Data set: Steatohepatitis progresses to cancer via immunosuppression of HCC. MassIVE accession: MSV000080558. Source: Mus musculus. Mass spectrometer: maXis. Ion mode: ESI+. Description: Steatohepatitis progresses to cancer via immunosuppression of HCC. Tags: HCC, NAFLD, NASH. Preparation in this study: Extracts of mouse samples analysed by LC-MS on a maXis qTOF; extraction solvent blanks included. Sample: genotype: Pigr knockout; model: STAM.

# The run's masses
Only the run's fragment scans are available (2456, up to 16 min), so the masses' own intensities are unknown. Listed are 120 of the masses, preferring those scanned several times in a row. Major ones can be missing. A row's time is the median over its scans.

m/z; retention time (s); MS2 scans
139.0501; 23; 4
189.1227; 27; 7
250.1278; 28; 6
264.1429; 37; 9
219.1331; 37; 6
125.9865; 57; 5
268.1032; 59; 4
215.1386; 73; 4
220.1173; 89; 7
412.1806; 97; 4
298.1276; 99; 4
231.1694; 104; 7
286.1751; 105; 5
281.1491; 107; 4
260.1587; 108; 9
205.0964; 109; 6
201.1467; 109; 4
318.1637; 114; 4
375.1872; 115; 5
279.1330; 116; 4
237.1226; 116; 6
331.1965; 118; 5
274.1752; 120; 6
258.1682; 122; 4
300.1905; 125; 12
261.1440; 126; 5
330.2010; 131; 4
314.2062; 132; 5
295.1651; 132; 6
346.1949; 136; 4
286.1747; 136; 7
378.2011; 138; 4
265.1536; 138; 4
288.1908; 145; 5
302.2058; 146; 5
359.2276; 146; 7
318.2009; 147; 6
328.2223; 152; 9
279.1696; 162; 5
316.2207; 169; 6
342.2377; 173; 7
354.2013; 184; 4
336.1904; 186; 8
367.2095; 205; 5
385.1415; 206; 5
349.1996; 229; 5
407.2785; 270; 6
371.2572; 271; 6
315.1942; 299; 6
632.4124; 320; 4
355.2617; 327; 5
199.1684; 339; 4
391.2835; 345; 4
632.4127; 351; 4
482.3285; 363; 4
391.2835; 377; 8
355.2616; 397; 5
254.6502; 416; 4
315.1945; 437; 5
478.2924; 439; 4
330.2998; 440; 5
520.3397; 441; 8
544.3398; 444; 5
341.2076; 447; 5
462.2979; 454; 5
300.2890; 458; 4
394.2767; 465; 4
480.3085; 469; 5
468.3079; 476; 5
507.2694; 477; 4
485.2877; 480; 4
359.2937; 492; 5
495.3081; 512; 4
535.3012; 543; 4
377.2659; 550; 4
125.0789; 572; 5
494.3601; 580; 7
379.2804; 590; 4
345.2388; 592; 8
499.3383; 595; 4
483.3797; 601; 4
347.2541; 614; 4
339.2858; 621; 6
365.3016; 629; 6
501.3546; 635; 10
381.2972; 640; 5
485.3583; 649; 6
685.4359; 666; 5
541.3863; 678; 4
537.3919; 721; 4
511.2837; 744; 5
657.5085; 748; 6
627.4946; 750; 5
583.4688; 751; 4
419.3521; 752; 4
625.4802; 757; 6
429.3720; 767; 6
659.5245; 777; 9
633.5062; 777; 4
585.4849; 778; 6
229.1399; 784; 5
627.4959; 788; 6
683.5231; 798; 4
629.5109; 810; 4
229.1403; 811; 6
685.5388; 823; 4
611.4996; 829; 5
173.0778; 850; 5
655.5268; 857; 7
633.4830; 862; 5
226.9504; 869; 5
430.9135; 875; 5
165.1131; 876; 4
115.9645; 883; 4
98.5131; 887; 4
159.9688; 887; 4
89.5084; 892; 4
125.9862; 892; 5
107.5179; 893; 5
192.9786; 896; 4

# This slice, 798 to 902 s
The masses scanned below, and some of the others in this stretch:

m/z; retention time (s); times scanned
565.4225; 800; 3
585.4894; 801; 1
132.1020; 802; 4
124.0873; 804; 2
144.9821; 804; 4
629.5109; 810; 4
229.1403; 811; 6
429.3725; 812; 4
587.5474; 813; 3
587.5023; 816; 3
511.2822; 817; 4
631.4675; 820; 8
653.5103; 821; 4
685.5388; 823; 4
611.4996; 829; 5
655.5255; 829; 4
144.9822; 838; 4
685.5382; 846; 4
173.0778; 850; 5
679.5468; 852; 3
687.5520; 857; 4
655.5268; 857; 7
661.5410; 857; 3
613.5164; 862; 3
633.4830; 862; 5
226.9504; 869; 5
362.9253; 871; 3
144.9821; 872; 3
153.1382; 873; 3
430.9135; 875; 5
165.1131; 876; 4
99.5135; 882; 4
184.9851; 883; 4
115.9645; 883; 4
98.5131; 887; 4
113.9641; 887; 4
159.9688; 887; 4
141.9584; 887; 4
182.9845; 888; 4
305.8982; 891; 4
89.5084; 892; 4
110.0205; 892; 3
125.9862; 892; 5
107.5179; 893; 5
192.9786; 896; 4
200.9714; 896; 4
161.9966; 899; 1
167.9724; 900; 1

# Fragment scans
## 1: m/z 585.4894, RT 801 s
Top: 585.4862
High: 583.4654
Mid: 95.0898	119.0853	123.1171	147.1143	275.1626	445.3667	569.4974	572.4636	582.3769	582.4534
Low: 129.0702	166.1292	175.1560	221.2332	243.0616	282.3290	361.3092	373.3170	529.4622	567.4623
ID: Best ion formula, uncertain: C38H65O4+. This scan alone may not settle the call.

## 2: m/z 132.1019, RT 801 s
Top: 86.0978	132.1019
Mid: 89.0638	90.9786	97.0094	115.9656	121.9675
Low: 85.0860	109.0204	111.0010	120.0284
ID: Best ion formula, uncertain: C6H14NO2+. This scan alone may not settle the call.

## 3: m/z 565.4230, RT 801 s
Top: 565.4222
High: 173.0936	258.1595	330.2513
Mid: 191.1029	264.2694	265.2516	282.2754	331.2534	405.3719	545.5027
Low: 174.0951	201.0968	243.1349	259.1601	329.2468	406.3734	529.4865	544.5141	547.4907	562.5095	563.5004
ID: Not annotated.

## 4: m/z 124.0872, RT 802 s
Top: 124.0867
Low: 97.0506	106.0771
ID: Best ion formula, uncertain: C6H10N3+. This scan alone may not settle the call.

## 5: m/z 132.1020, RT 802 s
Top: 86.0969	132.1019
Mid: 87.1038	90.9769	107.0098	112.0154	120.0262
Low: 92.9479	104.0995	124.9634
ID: Likely formula C6H13NO2 ([M+H]+, ion C6H14NO2+). This scan alone may not settle the call. (p = 0.91).
Candidates for C6H13NO2 [M+H]+, with the chance of each: 0.45 Leucine, CC(C)CC(N)C(=O)O | 0.07 Isoleucine, CCC(C)C(N)C(=O)O | 0.48 not listed
Peak assignments: 86.0969: C5H12N+ | 132.1019: C6H14NO2+ precursor

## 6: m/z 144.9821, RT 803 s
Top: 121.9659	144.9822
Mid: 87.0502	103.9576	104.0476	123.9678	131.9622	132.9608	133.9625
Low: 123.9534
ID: Likely inorganic or metal-containing ion. (p = 0.80)

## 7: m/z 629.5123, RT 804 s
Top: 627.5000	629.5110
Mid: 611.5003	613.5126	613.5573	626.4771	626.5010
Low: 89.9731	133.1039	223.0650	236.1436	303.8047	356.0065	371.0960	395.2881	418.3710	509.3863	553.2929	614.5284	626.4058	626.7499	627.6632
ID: Best ion formula, uncertain: C40H69O5+. This scan alone may not settle the call.

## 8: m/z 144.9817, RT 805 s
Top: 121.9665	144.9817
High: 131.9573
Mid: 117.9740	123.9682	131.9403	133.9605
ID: Likely inorganic or metal-containing ion. (p = 0.80)

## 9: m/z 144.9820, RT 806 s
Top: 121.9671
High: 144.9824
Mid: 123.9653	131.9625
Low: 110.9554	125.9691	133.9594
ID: Likely inorganic or metal-containing ion. (p = 0.80)

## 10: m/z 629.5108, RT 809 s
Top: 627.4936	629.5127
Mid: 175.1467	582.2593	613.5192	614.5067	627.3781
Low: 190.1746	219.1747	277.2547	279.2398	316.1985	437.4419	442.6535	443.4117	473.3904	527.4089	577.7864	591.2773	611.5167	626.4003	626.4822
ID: Best ion formula, uncertain: C40H69O5+. This scan alone may not settle the call.

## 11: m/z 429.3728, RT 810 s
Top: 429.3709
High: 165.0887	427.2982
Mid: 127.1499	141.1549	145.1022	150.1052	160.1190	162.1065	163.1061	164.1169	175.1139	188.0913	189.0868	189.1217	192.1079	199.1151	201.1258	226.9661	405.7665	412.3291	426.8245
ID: Best ion formula, uncertain: C29H49O2+.

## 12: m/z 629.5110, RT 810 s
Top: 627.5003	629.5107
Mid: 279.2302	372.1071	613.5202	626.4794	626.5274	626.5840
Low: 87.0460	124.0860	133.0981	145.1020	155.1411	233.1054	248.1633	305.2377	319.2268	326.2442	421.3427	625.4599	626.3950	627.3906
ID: Best ion formula, uncertain: C40H69O5+. This scan alone may not settle the call.

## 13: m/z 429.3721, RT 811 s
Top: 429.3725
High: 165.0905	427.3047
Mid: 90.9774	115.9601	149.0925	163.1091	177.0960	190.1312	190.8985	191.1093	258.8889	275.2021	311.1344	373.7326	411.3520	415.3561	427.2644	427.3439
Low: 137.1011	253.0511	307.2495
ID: Best ion formula, uncertain: C29H49O2+.

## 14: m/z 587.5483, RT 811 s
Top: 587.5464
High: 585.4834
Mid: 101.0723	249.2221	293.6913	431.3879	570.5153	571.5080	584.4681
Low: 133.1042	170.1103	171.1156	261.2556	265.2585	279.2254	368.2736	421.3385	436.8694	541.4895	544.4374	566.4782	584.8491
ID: Composition C36H72N2NaO2+; not identified further. Another ion of the same compound would help confirm this.

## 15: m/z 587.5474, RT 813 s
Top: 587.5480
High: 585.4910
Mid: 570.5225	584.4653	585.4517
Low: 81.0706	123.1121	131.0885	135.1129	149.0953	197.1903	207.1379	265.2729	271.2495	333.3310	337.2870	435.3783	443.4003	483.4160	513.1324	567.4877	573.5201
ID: Best ion formula, uncertain: C36H72N2NaO2+. Another ion of the same compound would help confirm this.

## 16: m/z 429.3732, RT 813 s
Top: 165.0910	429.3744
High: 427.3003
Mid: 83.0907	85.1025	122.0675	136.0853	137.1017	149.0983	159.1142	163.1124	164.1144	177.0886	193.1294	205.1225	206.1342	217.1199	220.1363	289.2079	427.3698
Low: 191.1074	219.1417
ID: Best ion formula, uncertain: C29H49O2+. (p = 0.83).
Peak assignments: 163.1124: C11H15O+ | 165.0910: C10H13O2+ | 191.1074: C12H15O2+ | 205.1225: C13H17O2+ | 217.1199: C14H17O2+

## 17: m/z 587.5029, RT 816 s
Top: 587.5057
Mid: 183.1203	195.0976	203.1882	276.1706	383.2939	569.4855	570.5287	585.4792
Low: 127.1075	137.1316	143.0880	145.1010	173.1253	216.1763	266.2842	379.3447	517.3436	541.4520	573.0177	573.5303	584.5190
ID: Best ion formula, uncertain: C38H67O4+. This scan alone may not settle the call.

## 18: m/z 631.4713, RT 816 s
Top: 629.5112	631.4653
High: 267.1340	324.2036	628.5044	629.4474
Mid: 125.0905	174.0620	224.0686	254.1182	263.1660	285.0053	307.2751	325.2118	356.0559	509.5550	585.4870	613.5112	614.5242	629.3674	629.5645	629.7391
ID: Best ion formula, uncertain: C40H64NaO4+. Another ion of the same compound would help confirm this.

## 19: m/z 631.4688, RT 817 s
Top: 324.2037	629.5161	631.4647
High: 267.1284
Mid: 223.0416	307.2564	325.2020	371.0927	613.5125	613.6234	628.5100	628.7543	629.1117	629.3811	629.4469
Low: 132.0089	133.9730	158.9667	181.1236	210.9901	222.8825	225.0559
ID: Best ion formula, uncertain: C40H64NaO4+. Another ion of the same compound would help confirm this.

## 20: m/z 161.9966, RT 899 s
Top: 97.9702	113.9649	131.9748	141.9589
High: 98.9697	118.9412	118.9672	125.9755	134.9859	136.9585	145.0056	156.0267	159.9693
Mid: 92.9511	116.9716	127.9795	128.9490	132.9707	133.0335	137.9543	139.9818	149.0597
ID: Tentative formulas, best first: C3H4N3O3S+, score 0.23. Precursor loses HCN to 134.9859, 2 H2O to 125.9755.

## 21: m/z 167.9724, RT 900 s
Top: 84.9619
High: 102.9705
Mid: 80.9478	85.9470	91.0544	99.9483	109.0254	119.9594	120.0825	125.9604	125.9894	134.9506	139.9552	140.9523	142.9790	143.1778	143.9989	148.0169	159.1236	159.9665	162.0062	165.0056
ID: Unknown.

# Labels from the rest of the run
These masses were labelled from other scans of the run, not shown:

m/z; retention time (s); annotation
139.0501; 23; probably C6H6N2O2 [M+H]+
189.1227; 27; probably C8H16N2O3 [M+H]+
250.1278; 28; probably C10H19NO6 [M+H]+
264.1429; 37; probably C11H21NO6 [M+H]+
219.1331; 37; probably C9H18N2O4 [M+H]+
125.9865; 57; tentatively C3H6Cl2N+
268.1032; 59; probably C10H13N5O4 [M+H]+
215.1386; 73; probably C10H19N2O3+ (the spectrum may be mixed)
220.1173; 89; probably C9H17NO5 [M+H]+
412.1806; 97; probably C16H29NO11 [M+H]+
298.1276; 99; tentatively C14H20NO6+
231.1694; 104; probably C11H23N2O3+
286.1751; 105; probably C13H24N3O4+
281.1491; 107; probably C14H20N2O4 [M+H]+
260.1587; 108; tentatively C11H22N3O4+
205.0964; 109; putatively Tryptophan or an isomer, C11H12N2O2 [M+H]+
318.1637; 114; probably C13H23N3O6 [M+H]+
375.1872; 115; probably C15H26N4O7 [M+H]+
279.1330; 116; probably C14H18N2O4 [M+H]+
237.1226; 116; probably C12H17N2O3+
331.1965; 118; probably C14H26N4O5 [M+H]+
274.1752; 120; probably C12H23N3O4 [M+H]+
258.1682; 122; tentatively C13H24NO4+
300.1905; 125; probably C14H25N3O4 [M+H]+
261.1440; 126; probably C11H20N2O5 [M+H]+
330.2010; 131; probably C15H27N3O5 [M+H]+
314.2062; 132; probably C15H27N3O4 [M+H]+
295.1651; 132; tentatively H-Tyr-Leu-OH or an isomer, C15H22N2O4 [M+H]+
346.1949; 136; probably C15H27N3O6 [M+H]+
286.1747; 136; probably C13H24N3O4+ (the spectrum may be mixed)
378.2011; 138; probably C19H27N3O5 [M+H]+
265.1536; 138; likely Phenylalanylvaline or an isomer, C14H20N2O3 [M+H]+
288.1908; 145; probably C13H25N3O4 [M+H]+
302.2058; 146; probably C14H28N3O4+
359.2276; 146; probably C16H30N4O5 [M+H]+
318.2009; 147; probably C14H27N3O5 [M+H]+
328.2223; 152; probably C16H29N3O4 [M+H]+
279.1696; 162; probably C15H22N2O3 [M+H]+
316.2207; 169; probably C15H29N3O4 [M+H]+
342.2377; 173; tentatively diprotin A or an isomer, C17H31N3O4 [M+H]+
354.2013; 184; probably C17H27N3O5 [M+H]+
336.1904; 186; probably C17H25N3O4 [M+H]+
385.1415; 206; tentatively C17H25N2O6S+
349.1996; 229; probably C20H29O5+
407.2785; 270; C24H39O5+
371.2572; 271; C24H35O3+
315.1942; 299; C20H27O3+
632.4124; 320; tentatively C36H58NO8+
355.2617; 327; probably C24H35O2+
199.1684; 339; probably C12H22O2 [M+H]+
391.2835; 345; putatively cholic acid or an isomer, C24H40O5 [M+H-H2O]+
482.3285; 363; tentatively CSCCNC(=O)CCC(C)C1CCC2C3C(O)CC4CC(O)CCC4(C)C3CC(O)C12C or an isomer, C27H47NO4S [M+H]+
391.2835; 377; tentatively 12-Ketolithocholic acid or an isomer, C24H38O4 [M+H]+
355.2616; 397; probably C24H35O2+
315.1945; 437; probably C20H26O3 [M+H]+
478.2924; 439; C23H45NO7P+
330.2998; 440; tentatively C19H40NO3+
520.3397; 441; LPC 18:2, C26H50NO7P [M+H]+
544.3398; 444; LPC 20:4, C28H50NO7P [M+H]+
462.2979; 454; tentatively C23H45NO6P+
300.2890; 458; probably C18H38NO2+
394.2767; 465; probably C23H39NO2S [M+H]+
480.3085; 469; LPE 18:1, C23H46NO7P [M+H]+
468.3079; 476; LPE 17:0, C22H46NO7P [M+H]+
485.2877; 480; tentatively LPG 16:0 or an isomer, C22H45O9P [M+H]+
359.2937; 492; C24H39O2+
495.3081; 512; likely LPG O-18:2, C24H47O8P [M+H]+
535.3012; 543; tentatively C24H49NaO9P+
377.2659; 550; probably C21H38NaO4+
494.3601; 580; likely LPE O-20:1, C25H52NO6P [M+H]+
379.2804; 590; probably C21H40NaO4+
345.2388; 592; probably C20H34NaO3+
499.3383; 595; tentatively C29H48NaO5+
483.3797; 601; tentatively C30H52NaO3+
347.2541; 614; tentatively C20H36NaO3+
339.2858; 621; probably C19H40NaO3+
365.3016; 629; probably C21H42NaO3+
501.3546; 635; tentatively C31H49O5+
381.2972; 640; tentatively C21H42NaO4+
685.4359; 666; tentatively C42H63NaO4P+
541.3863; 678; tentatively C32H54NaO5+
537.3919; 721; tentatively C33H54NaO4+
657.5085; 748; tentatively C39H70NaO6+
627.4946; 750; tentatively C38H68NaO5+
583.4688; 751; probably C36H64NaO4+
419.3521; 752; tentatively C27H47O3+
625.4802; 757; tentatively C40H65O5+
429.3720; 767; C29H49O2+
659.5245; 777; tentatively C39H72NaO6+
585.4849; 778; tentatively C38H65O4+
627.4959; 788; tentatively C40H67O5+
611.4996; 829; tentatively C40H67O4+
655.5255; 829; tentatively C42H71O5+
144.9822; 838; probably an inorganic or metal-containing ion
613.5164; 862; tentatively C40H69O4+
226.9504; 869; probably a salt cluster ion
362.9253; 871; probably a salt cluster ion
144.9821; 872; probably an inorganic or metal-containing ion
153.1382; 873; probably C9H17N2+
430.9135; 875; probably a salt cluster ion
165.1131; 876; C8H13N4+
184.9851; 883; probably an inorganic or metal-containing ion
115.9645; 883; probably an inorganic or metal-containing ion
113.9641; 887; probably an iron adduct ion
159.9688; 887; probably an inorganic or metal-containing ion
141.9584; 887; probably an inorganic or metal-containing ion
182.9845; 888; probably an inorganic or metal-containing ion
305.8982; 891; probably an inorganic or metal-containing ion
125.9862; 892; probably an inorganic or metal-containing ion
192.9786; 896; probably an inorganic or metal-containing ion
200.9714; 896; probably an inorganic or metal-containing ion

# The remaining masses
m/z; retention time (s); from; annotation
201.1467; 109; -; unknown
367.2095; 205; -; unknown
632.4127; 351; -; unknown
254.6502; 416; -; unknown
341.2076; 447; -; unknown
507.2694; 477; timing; probably [M+Na]+ of the molecule that gives 485.2877 (tentatively LPG 16:0 or an isomer)
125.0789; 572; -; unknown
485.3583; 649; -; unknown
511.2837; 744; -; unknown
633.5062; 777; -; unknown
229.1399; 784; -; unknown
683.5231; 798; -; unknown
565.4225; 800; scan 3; unknown
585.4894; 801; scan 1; tentatively C38H65O4+
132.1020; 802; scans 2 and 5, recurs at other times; probably C6H13NO2 [M+H]+ (perhaps background, or a peak's tail)
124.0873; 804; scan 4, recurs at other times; tentatively C6H10N3+ (perhaps background, or a peak's tail)
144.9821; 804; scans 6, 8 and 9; probably an inorganic or metal-containing ion
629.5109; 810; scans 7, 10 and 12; tentatively C40H69O5+
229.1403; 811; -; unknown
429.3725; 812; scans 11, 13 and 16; tentatively C29H49O2+
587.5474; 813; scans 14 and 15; probably C36H72N2NaO2+
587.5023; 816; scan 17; tentatively C38H67O4+
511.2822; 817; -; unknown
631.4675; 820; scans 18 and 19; tentatively C40H64NaO4+
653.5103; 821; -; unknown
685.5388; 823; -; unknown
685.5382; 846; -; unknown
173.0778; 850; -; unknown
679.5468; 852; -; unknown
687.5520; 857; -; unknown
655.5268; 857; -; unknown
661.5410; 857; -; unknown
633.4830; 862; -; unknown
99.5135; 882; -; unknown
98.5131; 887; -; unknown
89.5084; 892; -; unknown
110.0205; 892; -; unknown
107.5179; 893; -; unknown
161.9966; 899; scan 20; unknown
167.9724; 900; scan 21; unknown

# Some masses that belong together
- At 480 s, 2 masses probably come from one molecule, tentatively LPG 16:0 or an isomer (C22H45O9P): 485.2877 [M+H]+ and 507.2694 [M+Na]+.